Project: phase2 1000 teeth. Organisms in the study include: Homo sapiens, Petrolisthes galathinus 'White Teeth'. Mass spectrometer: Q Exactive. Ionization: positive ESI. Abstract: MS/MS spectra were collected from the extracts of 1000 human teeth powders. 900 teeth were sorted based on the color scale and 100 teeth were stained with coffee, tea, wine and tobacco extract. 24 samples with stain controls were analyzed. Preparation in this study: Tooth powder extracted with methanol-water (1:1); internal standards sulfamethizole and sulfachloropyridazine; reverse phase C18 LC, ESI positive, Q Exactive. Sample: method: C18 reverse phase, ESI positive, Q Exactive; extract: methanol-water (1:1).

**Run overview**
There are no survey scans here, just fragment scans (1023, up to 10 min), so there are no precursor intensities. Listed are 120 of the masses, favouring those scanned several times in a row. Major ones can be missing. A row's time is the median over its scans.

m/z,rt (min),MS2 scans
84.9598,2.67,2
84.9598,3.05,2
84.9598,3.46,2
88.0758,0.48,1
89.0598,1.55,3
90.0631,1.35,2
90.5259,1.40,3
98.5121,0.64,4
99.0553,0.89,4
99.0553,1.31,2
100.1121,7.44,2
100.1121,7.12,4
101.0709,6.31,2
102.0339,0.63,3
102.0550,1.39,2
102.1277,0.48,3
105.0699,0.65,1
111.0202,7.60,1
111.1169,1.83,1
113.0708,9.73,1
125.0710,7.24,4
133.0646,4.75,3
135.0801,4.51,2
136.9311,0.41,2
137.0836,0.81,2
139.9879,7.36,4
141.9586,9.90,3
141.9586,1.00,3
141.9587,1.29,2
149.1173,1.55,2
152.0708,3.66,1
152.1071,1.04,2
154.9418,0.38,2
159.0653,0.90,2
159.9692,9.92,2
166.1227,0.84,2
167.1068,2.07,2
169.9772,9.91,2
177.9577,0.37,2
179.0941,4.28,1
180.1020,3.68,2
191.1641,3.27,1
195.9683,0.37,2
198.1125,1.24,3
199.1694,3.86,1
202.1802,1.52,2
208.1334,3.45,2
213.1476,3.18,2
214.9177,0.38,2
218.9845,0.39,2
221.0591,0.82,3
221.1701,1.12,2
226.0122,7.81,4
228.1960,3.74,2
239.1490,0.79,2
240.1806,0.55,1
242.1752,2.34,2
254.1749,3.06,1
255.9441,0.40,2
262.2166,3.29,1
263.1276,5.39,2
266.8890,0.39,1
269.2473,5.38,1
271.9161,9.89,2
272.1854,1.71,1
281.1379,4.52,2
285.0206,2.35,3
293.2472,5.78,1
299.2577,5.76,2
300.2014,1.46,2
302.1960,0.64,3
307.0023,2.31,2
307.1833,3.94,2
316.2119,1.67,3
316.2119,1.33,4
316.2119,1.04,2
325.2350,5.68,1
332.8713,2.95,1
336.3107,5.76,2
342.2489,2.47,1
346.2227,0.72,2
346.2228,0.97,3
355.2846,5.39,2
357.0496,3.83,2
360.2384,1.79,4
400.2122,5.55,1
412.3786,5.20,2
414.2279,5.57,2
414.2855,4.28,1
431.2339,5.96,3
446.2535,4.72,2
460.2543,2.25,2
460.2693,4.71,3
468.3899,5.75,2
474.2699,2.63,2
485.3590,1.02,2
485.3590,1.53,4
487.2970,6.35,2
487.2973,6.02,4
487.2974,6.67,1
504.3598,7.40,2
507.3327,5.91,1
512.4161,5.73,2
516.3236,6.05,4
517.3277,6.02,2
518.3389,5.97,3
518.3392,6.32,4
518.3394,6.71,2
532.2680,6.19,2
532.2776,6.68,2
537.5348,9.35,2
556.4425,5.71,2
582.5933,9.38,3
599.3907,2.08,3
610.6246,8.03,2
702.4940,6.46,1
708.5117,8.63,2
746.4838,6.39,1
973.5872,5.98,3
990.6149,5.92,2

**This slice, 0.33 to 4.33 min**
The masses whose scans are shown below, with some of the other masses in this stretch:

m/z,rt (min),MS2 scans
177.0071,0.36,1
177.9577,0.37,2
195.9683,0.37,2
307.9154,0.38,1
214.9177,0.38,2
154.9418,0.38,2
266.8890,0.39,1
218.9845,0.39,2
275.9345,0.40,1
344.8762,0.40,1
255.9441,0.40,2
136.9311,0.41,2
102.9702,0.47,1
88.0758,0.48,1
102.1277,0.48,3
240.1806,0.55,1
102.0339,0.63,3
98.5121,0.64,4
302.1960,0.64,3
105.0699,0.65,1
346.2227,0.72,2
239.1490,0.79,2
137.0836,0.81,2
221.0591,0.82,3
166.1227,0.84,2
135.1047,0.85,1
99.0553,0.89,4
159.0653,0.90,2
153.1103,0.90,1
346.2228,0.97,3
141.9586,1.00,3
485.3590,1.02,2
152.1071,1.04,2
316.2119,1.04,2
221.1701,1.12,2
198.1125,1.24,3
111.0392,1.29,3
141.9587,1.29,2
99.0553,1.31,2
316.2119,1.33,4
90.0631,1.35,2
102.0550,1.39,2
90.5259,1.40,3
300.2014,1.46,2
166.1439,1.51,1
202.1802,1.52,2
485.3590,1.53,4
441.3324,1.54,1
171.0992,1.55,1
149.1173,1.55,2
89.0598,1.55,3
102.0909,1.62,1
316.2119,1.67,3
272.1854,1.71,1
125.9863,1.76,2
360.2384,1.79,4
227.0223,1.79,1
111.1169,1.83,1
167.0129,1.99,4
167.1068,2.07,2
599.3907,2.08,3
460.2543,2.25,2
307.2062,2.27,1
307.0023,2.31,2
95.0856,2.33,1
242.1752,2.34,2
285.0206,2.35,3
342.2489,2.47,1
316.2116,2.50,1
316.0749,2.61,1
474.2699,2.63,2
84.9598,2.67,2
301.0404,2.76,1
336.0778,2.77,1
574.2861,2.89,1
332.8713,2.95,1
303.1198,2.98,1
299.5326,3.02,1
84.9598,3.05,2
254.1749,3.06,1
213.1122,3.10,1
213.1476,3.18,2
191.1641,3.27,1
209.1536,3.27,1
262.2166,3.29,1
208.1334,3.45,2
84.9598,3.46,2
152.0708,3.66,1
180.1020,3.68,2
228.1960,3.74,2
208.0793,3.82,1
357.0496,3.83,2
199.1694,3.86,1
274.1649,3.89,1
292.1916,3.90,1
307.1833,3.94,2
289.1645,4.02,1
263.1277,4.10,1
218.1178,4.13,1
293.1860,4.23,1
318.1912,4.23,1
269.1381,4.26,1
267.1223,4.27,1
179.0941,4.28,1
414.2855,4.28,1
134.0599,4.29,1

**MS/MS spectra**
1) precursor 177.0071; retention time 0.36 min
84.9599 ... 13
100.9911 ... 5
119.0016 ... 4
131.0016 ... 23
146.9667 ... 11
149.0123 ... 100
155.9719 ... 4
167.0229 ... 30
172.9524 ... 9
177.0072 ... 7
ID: Reads as metal adduct ion. Confidence 0.88.

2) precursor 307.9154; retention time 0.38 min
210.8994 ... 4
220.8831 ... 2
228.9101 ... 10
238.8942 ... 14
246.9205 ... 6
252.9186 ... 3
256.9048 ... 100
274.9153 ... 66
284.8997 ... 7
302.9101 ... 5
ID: Reads as inorganic or metal-containing ion. Confidence 0.80.

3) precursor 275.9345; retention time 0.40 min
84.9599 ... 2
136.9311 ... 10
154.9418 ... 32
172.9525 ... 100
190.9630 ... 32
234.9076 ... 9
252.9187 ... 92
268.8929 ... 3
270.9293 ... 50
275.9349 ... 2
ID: Reads as inorganic or metal-containing ion. Confidence 0.80.

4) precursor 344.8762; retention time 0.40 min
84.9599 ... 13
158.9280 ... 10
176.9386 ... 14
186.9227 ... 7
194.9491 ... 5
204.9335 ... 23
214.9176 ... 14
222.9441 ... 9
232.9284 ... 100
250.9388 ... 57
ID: Reads as inorganic or metal-containing ion. Confidence 0.80.

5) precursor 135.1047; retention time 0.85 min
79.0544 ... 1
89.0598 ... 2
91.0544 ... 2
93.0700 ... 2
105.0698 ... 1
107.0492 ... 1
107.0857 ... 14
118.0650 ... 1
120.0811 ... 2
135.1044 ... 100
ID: By mass alone: 120.0811 C8H10N+, 107.0857 C8H11+, 93.0700 C7H9+, 91.0544 C7H7+, 79.0544 C6H7+. Formula: undetermined. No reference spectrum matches.

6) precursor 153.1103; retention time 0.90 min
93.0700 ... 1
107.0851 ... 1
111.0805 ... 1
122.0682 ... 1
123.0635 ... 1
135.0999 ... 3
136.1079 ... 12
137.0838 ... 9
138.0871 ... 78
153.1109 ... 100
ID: Ion formula C9H14NO+; adduct and structure open. What was isolated is the M+1 isotope of that ion.

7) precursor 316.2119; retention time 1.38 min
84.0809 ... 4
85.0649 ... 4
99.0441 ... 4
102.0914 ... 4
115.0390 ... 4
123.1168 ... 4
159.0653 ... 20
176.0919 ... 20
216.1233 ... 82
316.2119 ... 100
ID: Tentatively COC(=O)CCC(=O)OCCN1C(C)(C)CC(O)CC1(C)C (C16H29NO5, [M+H]+). Confidence 0.66.
Chance of each structure for C16H29NO5 [M+H]+:
COC(=O)CCC(=O)OCCN1C(C)(C)CC(O)CC1(C)C, p=66%
C=C(CC(=O)OC)OOCCN1C(C)(C)CC(O)CC1(C)C, p=6%
COC(=O)CCC(=O)OCCN1C(C)(C)CCC(O)C1(C)C, p=3%
other, p=25%
Peak formulas, by exact mass:
316.2119 C16H30NO5+ (precursor)
216.1233 C10H18NO4+
176.0919 C7H14NO4+
159.0653 C7H11O4+
123.1168 C9H15+
115.0390 C5H7O3+
102.0914 C5H12NO+
99.0441 C5H7O2+
85.0649 C5H9O+
84.0809 C5H10N+

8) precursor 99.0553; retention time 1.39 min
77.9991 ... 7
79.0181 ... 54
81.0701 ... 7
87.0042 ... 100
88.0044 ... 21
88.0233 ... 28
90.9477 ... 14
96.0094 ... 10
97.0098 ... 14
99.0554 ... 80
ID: Ion formula C4H7N2O+; adduct and structure open. This scan alone may not settle the call. Much of the strong signal is not assigned to this ion.

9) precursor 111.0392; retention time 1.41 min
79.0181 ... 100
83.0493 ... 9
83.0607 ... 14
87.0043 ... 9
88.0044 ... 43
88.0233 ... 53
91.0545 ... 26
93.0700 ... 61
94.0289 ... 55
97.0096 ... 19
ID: Formula: undetermined. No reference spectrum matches.

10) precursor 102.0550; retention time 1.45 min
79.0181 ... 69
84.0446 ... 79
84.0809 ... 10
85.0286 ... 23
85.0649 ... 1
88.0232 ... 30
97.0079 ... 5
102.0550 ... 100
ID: Likely formula C4H7NO2 ([M+H]+, ion C4H8NO2+).

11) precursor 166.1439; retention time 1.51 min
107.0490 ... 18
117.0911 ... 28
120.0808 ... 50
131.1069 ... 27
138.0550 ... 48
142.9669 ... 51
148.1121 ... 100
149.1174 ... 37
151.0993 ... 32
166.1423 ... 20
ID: Ion formula C7H20NO3+; adduct and structure open. This scan alone may not settle the call.

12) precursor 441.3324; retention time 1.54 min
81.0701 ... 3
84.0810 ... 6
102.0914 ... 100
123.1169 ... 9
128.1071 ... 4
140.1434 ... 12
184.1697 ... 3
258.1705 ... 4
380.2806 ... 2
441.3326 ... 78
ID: Likely formula C24H44N2O5 ([M+H]+, ion C24H45N2O5+). Confidence 0.90.
Chance of each structure for C24H44N2O5 [M+H]+:
CC1(C)CC(OC(=O)CCC(=O)OC2CC(C)(C)N(CCO)C(C)(C)C2)CC(C)(C)N1 (in silico), p=16%
other, p=84%
Peak formulas, by exact mass:
441.3326 C24H45N2O5+ (precursor)
140.1434 C9H18N+
123.1169 C9H15+
102.0914 C5H12NO+
84.0810 C5H10N+

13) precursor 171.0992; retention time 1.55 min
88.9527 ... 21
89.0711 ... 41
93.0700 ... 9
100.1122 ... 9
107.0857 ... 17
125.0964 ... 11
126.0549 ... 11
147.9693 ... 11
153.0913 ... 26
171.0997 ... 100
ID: Ion formula C7H16NaO3+; adduct and structure open. This ion alone may not settle the call.

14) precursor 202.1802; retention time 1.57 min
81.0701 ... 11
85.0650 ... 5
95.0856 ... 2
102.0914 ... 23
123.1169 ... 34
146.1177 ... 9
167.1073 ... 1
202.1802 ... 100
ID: Likely 4-Hydroxy-1-(2-hydroxyethyl)-2,2,6,6-tetramethylpiperidine, CC1(C)CC(O)CC(C)(C)N1CCO (C11H23NO2, [M+H]+). Confidence 0.80.
Chance of each structure for C11H23NO2 [M+H]+:
4-Hydroxy-1-(2-hydroxyethyl)-2,2,6,6-tetramethylpiperidine, CC1(C)CC(O)CC(C)(C)N1CCO, p=80%
1-(1-hydroxyethyl)-2,2,6,6-tetramethylpiperidin-4-ol, CC(O)N1C(C)(C)CC(O)CC1(C)C, p=5%
other, p=15%
Peak formulas, by exact mass:
202.1802 C11H24NO2+ (precursor)
146.1177 C7H16NO2+
123.1169 C9H15+
102.0914 C5H12NO+
95.0856 C7H11+
85.0650 C5H9O+
81.0701 C6H9+

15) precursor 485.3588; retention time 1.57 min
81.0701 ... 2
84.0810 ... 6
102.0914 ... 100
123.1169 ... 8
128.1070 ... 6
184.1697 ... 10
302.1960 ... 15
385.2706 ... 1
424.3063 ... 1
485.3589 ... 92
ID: Likely CC1(C)CC(OC(=O)CCC(=O)OC2CC(C)(C)N(CCO)C(C)(C)C2)CC(C)(C)N1CCO (C26H48N2O6, [M+H]+). Confidence 0.72.
Chance of each structure for C26H48N2O6 [M+H]+:
CC1(C)CC(OC(=O)CCC(=O)OC2CC(C)(C)N(CCO)C(C)(C)C2)CC(C)(C)N1CCO, p=72%
CCON1C(C)(C)CC(OC(=O)CCC(=O)OC2CC(C)(C)N(OCC)C(C)(C)C2)CC1(C)C, p=4%
other, p=24%
Peak formulas, by exact mass:
485.3589 C26H49N2O6+ (precursor)
302.1960 C15H28NO5+ (piece *OC(=O)CCC(=O)OC1CC(C)(C)N(CCO)C(C)(C)C1)
184.1697 C11H22NO+ (piece *C1CC(C)(C)N(CCO)C(C)(C)C1)
128.1070 C7H14NO+
123.1169 C9H15+
102.0914 C5H12NO+
84.0810 C5H10N+ tetrahydropyridinium (piperidine type)

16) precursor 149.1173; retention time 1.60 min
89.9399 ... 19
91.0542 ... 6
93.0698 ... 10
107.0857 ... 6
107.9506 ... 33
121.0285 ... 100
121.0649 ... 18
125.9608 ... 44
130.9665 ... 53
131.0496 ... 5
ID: Ion formula C7H17O3+; adduct and structure open. This scan alone may not settle the call.

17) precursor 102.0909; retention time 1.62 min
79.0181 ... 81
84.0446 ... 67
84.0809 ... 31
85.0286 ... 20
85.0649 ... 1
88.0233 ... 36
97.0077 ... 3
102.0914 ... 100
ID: Ion formula C5H12NO+; adduct and structure open. May be an in-source fragment.

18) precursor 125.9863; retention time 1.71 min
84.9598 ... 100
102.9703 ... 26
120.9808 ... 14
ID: Likely calcium adduct ion: CaC3H4NO2+. Confidence 0.65.

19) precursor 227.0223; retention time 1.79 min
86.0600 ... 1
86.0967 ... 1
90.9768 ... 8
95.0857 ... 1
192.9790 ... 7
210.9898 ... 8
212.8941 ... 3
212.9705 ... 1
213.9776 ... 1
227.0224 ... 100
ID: Reads as inorganic or metal-containing ion. This scan alone may not settle the call. Confidence 0.78.

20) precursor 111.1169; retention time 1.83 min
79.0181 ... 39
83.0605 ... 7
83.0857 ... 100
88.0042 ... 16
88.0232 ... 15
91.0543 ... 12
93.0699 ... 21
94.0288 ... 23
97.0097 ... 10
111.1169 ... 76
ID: Ion formula C8H15+; adduct and structure open.

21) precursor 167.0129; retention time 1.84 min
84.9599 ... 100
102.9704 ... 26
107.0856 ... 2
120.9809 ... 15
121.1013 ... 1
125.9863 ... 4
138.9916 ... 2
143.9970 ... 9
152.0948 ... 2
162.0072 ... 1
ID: Reads as inorganic or metal-containing ion. Confidence 0.80.

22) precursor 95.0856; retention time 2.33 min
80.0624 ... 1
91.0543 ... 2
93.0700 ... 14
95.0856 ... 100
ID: Ion formula C7H11+; adduct and structure open.

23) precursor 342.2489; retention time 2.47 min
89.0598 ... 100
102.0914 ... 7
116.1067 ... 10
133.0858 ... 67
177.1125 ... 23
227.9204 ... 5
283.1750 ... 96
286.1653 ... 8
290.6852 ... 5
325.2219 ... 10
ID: Likely CC(C)OCCOCCOCCOCCOCCOCCO (C15H32O7, [M+NH4]+). Confidence 0.76. Class: Organooxygen compounds.
Chance of each structure for C15H32O7 [M+NH4]+:
CC(C)OCCOCCOCCOCCOCCOCCO, p=76%
other, p=24%
Peak formulas, by exact mass:
325.2219 C15H33O7+
283.1750 C12H27O7+ (piece *OCCOCCOCCOCCOCCOCCO)
177.1125 C8H17O4+ (piece *CCOCCOCCOCCO)
133.0858 C6H13O3+ (piece *CCOCCOCCO)
89.0598 C4H9O2+ (piece *CCOCCO)

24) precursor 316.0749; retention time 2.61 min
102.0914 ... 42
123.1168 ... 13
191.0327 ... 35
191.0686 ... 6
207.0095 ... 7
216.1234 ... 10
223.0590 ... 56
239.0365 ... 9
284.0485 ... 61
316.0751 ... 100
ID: Likely Oxfendazole, COC(=O)Nc1nc2ccc([S+]([O-])c3ccccc3)cc2[nH]1 (C15H13N3O3S, [M+H]+).

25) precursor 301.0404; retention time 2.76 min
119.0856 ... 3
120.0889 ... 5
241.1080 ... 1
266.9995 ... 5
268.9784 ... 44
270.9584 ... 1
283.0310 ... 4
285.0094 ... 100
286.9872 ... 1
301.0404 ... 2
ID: Reads as siloxane background ion. Confidence 0.95.

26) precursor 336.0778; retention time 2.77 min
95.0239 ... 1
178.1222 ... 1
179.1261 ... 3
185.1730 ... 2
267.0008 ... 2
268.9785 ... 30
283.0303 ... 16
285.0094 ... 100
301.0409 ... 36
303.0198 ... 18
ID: Reads as siloxane background ion. Confidence 0.95.

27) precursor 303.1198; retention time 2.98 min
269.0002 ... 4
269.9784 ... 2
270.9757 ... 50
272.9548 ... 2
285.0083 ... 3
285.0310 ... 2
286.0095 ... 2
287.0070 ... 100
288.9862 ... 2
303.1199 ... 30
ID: Ion formula probably C15H20NaO5+. This scan alone may not settle the call. Much of the strong signal is not assigned to this ion.

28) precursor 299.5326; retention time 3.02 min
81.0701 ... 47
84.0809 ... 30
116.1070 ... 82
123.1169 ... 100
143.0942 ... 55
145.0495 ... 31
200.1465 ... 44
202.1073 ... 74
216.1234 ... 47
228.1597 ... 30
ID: By mass alone: 84.0809 C5H10N+, 81.0701 C6H9+. Formula: undetermined. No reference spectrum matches.

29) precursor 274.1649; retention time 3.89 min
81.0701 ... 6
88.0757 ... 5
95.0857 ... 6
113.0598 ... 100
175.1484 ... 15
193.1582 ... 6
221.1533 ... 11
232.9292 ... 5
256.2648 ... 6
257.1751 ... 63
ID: Ion formula probably C13H24NO5+. This scan alone may not settle the call. Confidence 0.80.
Peak formulas, by exact mass:
113.0598 C6H9O2+
95.0857 C7H11+
88.0757 C4H10NO+
81.0701 C6H9+

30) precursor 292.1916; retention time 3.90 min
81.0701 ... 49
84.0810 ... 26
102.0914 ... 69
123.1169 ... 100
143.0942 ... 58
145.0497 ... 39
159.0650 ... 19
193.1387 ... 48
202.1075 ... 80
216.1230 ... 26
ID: By mass alone: 123.1169 C9H15+, 102.0914 C5H12NO+, 84.0810 C5H10N+, 81.0701 C6H9+. Formula: undetermined. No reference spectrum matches.

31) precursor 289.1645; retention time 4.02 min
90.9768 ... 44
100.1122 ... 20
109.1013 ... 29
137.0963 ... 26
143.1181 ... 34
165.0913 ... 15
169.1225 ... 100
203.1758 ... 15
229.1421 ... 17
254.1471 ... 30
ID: Ion formula probably C14H25O6+. This ion alone may not settle the call.

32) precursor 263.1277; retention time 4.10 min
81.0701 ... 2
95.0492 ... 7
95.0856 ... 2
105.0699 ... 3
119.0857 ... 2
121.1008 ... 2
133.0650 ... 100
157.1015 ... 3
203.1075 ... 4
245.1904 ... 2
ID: Ion formula C15H19O4+; adduct and structure open. Confidence 1.00.
Peak formulas, by exact mass:
133.0650 C9H9O+
95.0492 C6H7O+

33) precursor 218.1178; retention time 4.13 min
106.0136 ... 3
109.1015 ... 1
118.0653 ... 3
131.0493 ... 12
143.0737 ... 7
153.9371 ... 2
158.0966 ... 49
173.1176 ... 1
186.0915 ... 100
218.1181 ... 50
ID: Ion formula C13H16NO2+; adduct and structure open. Confidence 1.00.
Peak formulas, by exact mass:
218.1181 C13H16NO2+ (precursor)
186.0915 C12H12NO+
158.0966 C11H12N+
131.0493 C9H7O+

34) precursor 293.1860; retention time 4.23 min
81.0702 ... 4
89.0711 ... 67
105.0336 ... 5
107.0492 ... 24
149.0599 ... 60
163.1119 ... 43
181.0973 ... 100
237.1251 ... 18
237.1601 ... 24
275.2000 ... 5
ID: Likely formula C16H24N2O3 ([M+H]+, ion C16H25N2O3+). Confidence 0.94.
Chance of each structure for C16H24N2O3 [M+H]+:
CCC(=O)NNC(=O)CCc1ccc(O)c(C(C)(C)C)c1 (in silico), p=19%
other, p=81%
Peak formulas, by exact mass:
237.1601 C13H21N2O2+
181.0973 C9H13N2O2+
163.1119 C11H15O+
149.0599 C9H9O2+
107.0492 C7H7O+
105.0336 C7H5O+
89.0711 C3H9N2O+
81.0702 C6H9+

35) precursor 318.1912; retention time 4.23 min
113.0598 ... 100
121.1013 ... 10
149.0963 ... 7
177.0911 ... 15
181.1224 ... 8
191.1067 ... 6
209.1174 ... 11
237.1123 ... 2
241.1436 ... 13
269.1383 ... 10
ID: Likely formula C15H24O6 ([M+NH4]+, ion C15H28NO6+). Confidence 0.91.
Peak formulas, by exact mass:
269.1383 C14H21O5+
241.1436 C13H21O4+
209.1174 C12H17O3+
191.1067 C12H15O2+
181.1224 C11H17O2+
149.0963 C10H13O+
121.1013 C9H13+
113.0598 C6H9O2+

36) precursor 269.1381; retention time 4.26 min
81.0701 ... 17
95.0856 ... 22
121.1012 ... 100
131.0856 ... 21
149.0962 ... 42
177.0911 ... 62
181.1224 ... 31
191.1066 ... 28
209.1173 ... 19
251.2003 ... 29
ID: Ion formula C14H21O5+; adduct and structure open. Confidence 1.00.
Peak formulas, by exact mass:
209.1173 C12H17O3+
191.1066 C12H15O2+
181.1224 C11H17O2+
177.0911 C11H13O2+
149.0962 C10H13O+
131.0856 C10H11+
121.1012 C9H13+
95.0856 C7H11+
81.0701 C6H9+

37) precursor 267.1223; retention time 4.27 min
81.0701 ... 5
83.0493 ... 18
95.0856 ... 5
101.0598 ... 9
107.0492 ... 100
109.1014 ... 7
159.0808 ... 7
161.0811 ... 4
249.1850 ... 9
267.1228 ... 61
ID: Ion formula C14H19O5+; adduct and structure open. Confidence 0.99.
Peak formulas, by exact mass:
267.1228 C14H19O5+ (precursor)
161.0811 C7H13O4+
159.0808 C11H11O+
109.1014 C8H13+
107.0492 C7H7O+
101.0598 C5H9O2+
95.0856 C7H11+
83.0493 C5H7O+
81.0701 C6H9+

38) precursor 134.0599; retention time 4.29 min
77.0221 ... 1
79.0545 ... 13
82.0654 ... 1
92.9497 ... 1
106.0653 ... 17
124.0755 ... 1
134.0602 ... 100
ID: Ion formula C8H8NO+; adduct and structure open. Confidence 0.99.
Peak formulas, by exact mass:
134.0602 C8H8NO+ (precursor)
106.0653 C7H8N+
79.0545 C6H7+

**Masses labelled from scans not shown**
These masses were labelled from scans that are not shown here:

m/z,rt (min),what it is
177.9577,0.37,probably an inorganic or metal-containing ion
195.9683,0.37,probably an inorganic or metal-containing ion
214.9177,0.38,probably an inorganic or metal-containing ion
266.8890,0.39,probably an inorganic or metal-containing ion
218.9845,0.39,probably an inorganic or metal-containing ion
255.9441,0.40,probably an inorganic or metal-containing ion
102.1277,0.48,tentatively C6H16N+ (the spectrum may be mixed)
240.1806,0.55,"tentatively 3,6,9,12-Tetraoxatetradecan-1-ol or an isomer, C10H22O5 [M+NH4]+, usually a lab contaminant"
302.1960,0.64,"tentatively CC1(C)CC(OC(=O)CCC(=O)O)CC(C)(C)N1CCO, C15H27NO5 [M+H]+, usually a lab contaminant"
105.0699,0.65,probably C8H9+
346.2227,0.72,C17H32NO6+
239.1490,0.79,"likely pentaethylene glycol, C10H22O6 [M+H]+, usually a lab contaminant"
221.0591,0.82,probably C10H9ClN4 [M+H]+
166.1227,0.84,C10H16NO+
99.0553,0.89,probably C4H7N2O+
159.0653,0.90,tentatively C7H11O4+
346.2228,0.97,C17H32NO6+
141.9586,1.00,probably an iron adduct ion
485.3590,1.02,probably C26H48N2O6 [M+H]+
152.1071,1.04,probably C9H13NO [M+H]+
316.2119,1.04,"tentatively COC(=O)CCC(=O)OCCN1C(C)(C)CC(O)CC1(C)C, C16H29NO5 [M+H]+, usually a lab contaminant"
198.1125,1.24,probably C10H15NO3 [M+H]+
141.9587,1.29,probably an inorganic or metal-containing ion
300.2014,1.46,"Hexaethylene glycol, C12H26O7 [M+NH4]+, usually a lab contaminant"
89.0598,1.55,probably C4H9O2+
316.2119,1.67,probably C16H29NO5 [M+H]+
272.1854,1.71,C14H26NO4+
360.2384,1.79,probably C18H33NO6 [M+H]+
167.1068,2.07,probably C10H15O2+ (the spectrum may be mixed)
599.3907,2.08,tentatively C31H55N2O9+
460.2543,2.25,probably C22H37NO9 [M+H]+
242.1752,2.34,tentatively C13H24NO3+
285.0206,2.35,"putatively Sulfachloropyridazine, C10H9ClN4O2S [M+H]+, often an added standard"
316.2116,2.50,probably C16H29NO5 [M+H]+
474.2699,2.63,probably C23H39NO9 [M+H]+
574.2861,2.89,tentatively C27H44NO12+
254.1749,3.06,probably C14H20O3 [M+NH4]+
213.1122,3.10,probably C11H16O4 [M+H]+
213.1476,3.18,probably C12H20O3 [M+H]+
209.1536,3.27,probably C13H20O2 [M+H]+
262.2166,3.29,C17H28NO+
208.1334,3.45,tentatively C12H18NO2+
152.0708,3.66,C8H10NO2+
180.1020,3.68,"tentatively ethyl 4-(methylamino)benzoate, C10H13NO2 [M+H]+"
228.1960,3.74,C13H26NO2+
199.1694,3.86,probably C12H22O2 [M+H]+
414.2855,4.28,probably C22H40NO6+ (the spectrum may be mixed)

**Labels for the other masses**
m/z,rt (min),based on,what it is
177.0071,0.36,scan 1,probably a metal adduct ion
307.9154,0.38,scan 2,probably an inorganic or metal-containing ion
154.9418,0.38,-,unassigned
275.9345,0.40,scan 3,probably an inorganic or metal-containing ion
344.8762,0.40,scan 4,probably an inorganic or metal-containing ion
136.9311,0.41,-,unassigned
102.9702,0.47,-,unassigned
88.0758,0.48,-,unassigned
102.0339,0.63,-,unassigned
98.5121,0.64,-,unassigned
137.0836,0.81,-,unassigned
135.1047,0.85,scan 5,unassigned
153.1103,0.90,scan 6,perhaps an isotope peak of C9H14NO+
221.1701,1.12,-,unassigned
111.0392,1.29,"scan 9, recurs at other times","unassigned (perhaps background, or a peak's tail)"
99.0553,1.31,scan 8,probably C4H7N2O+ (the spectrum may be mixed)
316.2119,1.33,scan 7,"tentatively COC(=O)CCC(=O)OCCN1C(C)(C)CC(O)CC1(C)C, C16H29NO5 [M+H]+, usually a lab contaminant"
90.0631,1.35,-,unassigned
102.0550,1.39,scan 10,probably C4H7NO2 [M+H]+
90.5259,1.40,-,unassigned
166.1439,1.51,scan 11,probably C7H20NO3+
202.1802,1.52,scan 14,"likely 4-Hydroxy-1-(2-hydroxyethyl)-2,2,6,6-tetramethylpiperidine, C11H23NO2 [M+H]+, usually a lab contaminant"
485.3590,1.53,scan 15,"likely CC1(C)CC(OC(=O)CCC(=O)OC2CC(C)(C)N(CCO)C(C)(C)C2)CC(C)(C)N1CCO, C26H48N2O6 [M+H]+, usually a lab contaminant"
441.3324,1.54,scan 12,probably C24H44N2O5 [M+H]+
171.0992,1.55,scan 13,probably C7H16NaO3+
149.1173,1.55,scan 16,probably C7H17O3+
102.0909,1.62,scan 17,probably C5H12NO+
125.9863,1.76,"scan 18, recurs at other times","probably a calcium adduct ion (perhaps background, or a peak's tail)"
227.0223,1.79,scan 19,probably an inorganic or metal-containing ion
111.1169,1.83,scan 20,probably C8H15+
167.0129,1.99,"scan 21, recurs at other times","probably an inorganic or metal-containing ion (perhaps background, or a peak's tail)"
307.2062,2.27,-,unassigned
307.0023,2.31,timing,"probably [M+Na]+ of the molecule that gives 285.0206 (putatively Sulfachloropyridazine), often an added standard"
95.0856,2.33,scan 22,probably C7H11+
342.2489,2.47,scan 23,"likely CC(C)OCCOCCOCCOCCOCCOCCO, C15H32O7 [M+NH4]+, usually a lab contaminant"
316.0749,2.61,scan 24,"likely Oxfendazole, C15H13N3O3S [M+H]+"
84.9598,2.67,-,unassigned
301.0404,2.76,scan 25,probably a siloxane background ion
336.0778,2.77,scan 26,probably a siloxane background ion
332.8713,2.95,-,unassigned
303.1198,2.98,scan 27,tentatively C15H20NaO5+ (the spectrum may be mixed)
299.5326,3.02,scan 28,unassigned
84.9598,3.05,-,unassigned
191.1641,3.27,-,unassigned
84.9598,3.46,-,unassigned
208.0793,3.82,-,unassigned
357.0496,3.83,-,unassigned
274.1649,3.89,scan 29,tentatively C13H24NO5+
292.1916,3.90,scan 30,unassigned
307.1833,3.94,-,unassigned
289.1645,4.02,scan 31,tentatively C14H25O6+
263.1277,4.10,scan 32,C15H19O4+
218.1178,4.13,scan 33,C13H16NO2+
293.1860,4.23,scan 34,probably C16H24N2O3 [M+H]+
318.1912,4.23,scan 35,probably C15H24O6 [M+NH4]+
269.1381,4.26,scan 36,C14H21O5+
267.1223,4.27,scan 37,C14H19O5+
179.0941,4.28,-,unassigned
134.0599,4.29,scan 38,C8H8NO+

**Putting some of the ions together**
- At 2.35 min, 2 masses probably come from one molecule, putatively Sulfachloropyridazine (C10H9ClN4O2S), often an added standard: 285.0206 [M+H]+ and 307.0023 [M+Na]+.